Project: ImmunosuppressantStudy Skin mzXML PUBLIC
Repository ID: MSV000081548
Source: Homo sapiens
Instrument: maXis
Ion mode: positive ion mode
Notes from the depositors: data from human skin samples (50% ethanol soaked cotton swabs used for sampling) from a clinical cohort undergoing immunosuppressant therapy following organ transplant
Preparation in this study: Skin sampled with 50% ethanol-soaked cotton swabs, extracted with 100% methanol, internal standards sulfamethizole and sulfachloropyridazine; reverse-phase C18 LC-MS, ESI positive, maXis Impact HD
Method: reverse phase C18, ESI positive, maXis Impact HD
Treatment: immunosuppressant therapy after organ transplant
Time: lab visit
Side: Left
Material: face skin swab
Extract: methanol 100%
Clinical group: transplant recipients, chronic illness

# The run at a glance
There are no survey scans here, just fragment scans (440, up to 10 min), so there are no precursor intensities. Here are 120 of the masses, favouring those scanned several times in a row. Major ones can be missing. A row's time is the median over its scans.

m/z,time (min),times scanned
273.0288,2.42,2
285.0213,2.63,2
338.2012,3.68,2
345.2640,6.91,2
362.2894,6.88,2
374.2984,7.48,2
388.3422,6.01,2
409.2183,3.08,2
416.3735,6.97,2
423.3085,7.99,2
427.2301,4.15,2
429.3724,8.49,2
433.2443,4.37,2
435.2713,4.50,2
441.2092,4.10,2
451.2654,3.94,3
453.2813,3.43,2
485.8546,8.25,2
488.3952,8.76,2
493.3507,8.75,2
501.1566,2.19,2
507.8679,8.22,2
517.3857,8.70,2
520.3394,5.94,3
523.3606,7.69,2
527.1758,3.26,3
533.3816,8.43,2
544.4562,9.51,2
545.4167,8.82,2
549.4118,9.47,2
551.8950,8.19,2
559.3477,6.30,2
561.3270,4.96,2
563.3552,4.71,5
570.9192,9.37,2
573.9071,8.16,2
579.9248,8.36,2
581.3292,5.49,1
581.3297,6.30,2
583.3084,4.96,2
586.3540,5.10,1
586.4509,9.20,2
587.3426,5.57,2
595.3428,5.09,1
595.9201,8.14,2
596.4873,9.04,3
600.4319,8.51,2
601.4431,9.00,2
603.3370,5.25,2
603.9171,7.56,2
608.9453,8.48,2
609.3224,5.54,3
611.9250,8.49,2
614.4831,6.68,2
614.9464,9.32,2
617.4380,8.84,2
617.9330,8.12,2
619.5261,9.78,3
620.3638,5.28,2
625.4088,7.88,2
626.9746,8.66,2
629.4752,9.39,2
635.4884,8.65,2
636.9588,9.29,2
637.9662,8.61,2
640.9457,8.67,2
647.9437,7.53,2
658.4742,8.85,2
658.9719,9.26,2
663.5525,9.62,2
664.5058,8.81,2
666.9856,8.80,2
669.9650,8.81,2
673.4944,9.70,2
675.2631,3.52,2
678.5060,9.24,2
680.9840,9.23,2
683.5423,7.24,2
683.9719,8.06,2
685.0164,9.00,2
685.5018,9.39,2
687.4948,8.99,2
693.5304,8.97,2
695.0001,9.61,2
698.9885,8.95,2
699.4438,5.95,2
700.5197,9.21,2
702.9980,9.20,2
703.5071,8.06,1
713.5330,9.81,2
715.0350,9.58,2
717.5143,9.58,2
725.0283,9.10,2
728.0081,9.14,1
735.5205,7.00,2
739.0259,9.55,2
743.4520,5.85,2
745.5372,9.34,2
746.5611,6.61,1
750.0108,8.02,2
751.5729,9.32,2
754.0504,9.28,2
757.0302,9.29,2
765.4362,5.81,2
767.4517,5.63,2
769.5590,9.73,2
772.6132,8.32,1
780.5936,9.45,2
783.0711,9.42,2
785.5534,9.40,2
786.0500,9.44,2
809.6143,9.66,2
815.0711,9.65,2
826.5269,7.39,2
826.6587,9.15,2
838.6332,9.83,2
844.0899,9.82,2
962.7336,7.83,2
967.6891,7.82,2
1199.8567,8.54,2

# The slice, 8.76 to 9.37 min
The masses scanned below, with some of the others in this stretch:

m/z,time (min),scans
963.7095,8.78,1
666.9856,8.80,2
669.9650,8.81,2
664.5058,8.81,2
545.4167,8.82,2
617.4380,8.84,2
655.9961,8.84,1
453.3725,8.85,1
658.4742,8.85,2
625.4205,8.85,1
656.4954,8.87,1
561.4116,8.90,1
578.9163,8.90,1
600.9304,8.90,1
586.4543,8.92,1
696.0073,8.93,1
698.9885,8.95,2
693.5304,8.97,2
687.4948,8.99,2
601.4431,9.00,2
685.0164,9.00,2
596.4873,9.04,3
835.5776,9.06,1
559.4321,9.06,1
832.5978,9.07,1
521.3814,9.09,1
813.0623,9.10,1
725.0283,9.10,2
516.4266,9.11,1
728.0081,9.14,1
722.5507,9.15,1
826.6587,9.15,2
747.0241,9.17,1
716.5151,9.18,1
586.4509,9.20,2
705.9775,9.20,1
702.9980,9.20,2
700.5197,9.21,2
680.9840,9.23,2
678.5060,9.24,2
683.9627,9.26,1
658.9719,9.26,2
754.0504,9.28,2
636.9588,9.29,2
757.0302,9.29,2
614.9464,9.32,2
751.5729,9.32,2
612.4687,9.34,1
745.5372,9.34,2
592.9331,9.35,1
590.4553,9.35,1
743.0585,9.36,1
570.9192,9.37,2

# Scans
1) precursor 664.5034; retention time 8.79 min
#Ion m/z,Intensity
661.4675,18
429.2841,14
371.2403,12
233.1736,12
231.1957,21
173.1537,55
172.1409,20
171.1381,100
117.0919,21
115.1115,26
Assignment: Small ions: 117.0919 C6H13O2+.

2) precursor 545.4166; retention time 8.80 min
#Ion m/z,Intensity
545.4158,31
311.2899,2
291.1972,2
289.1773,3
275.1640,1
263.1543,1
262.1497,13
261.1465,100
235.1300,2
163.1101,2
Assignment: C32H58NaO5+; most likely C32H58O5 as [M+Na]+. No structure assigned.
Peak formulas, by exact mass:
261.1465: C14H22NaO3+
545.4158: precursor
Ranked candidates for C32H58O5 [M+Na]+:
CCCCCCCCCCCCCCCCCC(=O)OC1CCC(C)C23OC(C)C(CC(O)C12C)C3O (in silico) 4%
CCCCCCCCCCCCCCCCCC(=O)OC1CCC(O)C2CC(=O)OC(C)CCCCC12 (in silico) 3%
CCCCCCCCCCCCCCCCCOC1OC2OC3(C)CCC4C(C)CCC(C1C)C24OO3 (in silico) 3%
other 90%

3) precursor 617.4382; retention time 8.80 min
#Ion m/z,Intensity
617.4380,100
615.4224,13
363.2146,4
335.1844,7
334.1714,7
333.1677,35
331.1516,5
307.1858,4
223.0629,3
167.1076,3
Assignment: Tentative composition C35H62NaO7+.
Peak formulas, by exact mass:
167.1076: C10H15O2+
331.1516: C17H24NaO5+
617.4380: precursor

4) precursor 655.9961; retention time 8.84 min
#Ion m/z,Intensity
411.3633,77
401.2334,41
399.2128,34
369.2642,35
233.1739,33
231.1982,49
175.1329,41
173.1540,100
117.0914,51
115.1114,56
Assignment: Small ions: 117.0914 C6H13O2+.

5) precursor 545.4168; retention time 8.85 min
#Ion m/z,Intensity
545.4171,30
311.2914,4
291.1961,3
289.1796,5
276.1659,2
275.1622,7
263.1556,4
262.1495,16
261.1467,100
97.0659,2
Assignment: Tentative composition C32H58NaO5+.
Peak formulas, by exact mass:
261.1467: C14H22NaO3+
275.1622: C15H24NaO3+
289.1796: C18H25O3+
545.4171: precursor

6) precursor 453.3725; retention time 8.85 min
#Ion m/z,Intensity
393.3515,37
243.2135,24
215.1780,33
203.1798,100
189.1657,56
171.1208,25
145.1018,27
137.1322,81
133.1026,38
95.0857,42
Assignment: The ion is C31H49O2+. This scan alone may not settle the call.
Peak formulas, by exact mass:
95.0857: C7H11+
137.1322: C10H17+
145.1018: C11H13+
203.1798: C15H23+
393.3515: C29H45+

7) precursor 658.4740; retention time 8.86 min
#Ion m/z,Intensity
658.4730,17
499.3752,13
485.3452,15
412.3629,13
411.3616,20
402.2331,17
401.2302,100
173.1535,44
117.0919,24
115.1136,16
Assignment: Small ions: 117.0919 C6H13O2+.

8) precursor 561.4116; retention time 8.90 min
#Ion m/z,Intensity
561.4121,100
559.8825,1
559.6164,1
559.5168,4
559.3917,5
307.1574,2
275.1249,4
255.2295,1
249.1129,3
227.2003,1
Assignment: Tentative composition C32H58NaO6+. Another ion of the same compound would help confirm this.

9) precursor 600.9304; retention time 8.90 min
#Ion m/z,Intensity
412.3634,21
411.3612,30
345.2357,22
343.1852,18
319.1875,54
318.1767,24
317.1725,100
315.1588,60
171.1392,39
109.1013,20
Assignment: Small ions: 171.1392 C10H19O2+, 109.1013 C8H13+.

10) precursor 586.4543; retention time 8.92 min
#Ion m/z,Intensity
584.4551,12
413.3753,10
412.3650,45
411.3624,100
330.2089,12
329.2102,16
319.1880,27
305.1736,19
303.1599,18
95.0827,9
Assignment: Tentative composition C37H61O5+. What was isolated is the M+1 isotope of that ion.

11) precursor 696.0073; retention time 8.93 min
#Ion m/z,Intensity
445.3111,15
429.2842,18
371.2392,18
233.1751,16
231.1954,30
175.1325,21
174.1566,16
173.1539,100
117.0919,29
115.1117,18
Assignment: Small ions: 117.0919 C6H13O2+.

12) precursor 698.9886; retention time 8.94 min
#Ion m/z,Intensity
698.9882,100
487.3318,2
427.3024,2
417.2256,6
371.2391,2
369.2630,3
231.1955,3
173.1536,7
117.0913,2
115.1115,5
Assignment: Unassigned.

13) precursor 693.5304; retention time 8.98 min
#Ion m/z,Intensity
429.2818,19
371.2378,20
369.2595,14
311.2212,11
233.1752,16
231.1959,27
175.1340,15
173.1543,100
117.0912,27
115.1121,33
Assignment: Small ions: 173.1543 C10H21O2+, 115.1121 C7H15O+.

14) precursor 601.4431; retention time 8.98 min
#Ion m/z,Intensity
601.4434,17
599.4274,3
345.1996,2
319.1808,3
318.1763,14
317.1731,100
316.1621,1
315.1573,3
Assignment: Tentative composition C37H61O6+. This scan alone may not settle the call.
Peak formulas, by exact mass:
317.1731: C19H25O4+
601.4434: precursor

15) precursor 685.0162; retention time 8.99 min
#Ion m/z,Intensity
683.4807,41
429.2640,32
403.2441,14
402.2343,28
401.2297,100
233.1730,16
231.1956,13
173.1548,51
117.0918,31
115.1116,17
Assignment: Small ions: 117.0918 C6H13O2+.

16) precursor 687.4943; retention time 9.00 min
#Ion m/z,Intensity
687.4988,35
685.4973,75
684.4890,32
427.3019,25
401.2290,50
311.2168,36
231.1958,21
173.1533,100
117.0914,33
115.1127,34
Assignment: Small ions: 117.0914 C6H13O2+, 115.1127 C7H15O+.

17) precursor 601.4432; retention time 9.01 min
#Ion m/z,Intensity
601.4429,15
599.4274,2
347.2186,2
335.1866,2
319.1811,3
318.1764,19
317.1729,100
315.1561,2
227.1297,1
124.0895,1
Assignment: Tentative composition C37H61O6+. This scan alone may not settle the call.
Peak formulas, by exact mass:
317.1729: C19H25O4+
601.4429: precursor

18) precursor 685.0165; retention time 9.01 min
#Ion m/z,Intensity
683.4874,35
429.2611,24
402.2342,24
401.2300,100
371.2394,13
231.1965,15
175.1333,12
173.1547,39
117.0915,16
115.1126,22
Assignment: Small ions: 173.1547 C10H21O2+, 117.0915 C6H13O2+, 115.1126 C7H15O+.

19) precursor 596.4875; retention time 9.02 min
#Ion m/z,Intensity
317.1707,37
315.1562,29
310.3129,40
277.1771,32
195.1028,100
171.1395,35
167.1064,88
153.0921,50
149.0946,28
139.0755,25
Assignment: C35H66NO6+; most likely C35H62O6 as [M+NH4]+. No structure assigned. This scan alone may not settle the call.
Peak formulas, by exact mass:
139.0755: C8H11O2+
153.0921: C9H13O2+
167.1064: C10H15O2+
195.1028: C11H15O3+

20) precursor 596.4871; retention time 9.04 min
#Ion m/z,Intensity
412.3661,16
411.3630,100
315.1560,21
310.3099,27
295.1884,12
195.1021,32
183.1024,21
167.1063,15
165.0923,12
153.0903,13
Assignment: The ion is C35H66NO6+. This scan alone may not settle the call.

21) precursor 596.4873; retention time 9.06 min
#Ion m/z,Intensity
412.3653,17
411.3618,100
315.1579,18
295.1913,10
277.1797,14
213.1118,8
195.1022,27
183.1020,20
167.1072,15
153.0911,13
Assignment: The ion is C35H66NO6+. This scan alone may not settle the call.

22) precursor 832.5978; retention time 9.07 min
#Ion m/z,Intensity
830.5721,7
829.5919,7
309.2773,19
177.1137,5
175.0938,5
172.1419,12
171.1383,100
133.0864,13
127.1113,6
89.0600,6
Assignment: Small ions: 133.0864 C6H13O3+, 89.0600 C4H9O2+.

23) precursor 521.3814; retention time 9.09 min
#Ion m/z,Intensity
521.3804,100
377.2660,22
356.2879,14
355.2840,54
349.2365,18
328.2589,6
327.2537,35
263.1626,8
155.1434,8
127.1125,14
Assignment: Tentative composition C29H54NaO6+.
Peak formulas, by exact mass:
127.1125: C8H15O+
155.1434: C10H19O+
327.2537: C19H35O4+
349.2365: C19H34NaO4+
377.2660: C21H38NaO4+
521.3804: precursor

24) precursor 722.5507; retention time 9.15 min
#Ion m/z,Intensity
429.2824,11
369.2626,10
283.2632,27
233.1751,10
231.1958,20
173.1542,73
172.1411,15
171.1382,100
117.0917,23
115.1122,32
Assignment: Formula candidates: C37H76N3O10+ 0.09. Small ions: 173.1542 C10H21O2+, 117.0917 C6H13O2+, 115.1122 C7H15O+.

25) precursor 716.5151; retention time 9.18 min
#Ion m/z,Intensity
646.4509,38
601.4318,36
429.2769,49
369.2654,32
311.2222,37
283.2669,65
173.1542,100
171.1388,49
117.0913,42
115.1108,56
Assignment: Small ions: 173.1542 C10H21O2+, 171.1388 C10H19O2+.

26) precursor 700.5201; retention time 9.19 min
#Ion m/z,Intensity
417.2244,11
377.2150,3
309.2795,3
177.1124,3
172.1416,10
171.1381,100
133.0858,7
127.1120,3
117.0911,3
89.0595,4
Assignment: [M+NH4]+ of C35H70O12; best candidate, uncertain: CCCCCCCOCCOCCOCCOCCOCCOCCOCCOCCOCCOCCOC(=O)CCCCCCC. Class: Fatty Acyls.
Peak formulas, by exact mass:
89.0595: C4H9O2+
133.0858: C6H13O3+
171.1381: C10H19O2+
Ranked candidates for C35H70O12 [M+NH4]+:
CCCCCCCOCCOCCOCCOCCOCCOCCOCCOCCOCCOCCOC(=O)CCCCCCC 54%
CCCCCCCOCCOCCOCCOCCOCCOCCOCCOCCOCCOCCOC(=O)C(CC)CCCC 7%
other 39%

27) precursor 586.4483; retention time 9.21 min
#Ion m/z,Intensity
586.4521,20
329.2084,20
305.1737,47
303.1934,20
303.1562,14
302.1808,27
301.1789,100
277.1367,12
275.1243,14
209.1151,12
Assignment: No confident match or formula.

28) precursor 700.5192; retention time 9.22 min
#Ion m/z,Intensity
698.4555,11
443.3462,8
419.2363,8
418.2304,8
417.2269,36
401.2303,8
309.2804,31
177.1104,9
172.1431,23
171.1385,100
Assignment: C35H74NO12+; most likely C35H70O12 as [M+NH4]+. No structure assigned. Class: Fatty Acyls. This scan alone may not settle the call.
Peak formulas, by exact mass:
171.1385: C10H19O2+
309.2804: C20H37O2+
Ranked candidates for C35H70O12 [M+NH4]+:
CCCCCCCOCCOCCOCCOCCOCCOCCOCCOCCOCCOCCOC(=O)CCCCCCC 43%
CCCCCCCOCCOCCOCCOCCOCCOCCOCCOCCOCCOCCOC(=O)C(CC)CCCC 6%
other 51%

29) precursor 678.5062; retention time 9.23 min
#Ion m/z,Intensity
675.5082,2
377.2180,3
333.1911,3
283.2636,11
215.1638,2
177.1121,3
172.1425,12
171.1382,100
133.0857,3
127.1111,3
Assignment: Tentative composition C36H73NO8P+.
Peak formulas, by exact mass:
171.1382: C10H19O2+
283.2636: C18H35O2+

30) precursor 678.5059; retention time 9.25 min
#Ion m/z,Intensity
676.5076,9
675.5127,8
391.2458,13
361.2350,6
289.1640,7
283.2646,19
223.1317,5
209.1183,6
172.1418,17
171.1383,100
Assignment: Tentative composition C36H73NO8P+.
Peak formulas, by exact mass:
171.1383: C10H19O2+
209.1183: C12H17O3+
223.1317: C13H19O3+
283.2646: C18H35O2+

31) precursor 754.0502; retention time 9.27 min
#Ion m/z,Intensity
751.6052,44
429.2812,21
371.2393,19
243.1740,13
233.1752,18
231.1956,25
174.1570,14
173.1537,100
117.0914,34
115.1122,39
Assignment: Small ions: 117.0914 C6H13O2+, 115.1122 C7H15O+.

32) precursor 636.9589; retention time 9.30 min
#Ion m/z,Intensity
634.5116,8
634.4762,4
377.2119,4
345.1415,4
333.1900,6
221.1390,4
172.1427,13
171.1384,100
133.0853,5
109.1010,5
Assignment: Small ions: 171.1384 C10H19O2+, 109.1010 C8H13+.

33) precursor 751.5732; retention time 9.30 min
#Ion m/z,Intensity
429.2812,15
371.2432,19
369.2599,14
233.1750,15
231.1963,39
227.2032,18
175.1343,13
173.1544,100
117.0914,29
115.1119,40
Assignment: Small ions: 173.1544 C10H21O2+, 117.0914 C6H13O2+.

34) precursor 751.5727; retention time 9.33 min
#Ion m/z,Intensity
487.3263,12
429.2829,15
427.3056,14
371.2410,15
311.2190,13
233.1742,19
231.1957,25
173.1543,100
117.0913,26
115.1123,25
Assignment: Small ions: 173.1543 C10H21O2+, 117.0913 C6H13O2+, 115.1123 C7H15O+.

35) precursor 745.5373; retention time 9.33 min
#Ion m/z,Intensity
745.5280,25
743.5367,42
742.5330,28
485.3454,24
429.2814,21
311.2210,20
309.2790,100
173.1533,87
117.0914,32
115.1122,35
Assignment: Small ions: 117.0914 C6H13O2+, 115.1122 C7H15O+.

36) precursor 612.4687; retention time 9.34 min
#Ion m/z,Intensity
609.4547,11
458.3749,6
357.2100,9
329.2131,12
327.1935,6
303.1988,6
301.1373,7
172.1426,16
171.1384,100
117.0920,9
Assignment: [M+NH4]+ of C31H62O10; best candidate, uncertain: CCCCCCCOCCOCCOCCOCCOCCOCCOCCOCCOC(=O)CCCCCCC. Class: Fatty Acyls. This scan alone may not settle the call.
Peak formulas, by exact mass:
117.0920: C6H13O2+
171.1384: C10H19O2+
327.1935: C21H27O3+
329.2131: C21H29O3+
357.2100: C15H33O9+
Ranked candidates for C31H62O10 [M+NH4]+:
CCCCCCCOCCOCCOCCOCCOCCOCCOCCOCCOC(=O)CCCCCCC 54%
CCCCCCCOCCOCCOCCOCCOCCOCCOCCOCCOC(=O)C(CC)CCCC 4%
other 42%

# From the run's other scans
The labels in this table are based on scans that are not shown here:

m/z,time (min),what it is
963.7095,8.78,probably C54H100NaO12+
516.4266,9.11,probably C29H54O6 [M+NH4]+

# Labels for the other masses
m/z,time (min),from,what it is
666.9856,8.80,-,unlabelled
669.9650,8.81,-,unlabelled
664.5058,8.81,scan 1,unlabelled
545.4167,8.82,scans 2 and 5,probably C32H58O5 [M+Na]+
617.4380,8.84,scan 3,tentatively C35H62NaO7+
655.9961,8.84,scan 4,unlabelled
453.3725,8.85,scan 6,probably C31H49O2+
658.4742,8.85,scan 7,unlabelled
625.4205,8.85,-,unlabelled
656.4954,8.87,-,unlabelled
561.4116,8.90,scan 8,tentatively C32H58NaO6+
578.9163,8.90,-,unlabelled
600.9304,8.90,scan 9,unlabelled
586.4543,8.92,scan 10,perhaps an isotope peak of C37H61O5+
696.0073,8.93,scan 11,unlabelled
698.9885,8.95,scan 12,unlabelled
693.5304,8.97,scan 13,unlabelled
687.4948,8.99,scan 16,unlabelled
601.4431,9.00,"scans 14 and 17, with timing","tentatively C37H61O6+, though it may just be [M+Na]+ of the molecule that gives 596.4873 (C35H62O6)"
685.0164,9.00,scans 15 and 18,unlabelled
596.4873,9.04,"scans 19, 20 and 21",probably C35H62O6 [M+NH4]+
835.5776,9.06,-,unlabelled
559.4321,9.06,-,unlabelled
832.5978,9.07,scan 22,unlabelled
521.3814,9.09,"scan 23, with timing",probably [M+Na]+ of the molecule that gives 516.4266 (C29H54O6)
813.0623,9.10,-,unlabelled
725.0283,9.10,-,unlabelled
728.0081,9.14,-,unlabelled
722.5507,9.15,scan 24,unlabelled
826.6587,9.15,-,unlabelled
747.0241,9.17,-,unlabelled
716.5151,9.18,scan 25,unlabelled
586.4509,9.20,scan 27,unlabelled
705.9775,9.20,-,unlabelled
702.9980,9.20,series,"likely an ethoxylated polymer, in a series with steps of C2H4O"
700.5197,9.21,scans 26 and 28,"tentatively CCCCCCCOCCOCCOCCOCCOCCOCCOCCOCCOCCOCCOC(=O)CCCCCCC, C35H70O12 [M+NH4]+, usually a lab contaminant"
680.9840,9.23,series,"likely an ethoxylated polymer, in a series with steps of C2H4O"
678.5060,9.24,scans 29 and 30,tentatively C36H73NO8P+
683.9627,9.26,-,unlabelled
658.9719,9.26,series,"likely an ethoxylated polymer, in a series with steps of C2H4O"
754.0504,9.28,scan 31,unlabelled
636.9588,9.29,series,"likely an ethoxylated polymer, in a series with steps of C2H4O"
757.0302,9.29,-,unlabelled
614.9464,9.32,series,"likely an ethoxylated polymer, in a series with steps of C2H4O"
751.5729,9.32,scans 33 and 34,unlabelled
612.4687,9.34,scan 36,"tentatively CCCCCCCOCCOCCOCCOCCOCCOCCOCCOCCOC(=O)CCCCCCC, C31H62O10 [M+NH4]+, usually a lab contaminant"
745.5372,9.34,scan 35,unlabelled
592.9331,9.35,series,"likely an ethoxylated polymer, in a series with steps of C2H4O"
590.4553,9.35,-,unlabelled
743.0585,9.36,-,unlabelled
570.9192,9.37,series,"likely an ethoxylated polymer, in a series with steps of C2H4O"

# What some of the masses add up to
- At 9.11 min, 2 masses probably come from one molecule, C29H54O6: 516.4266 [M+NH4]+ and 521.3814 [M+Na]+.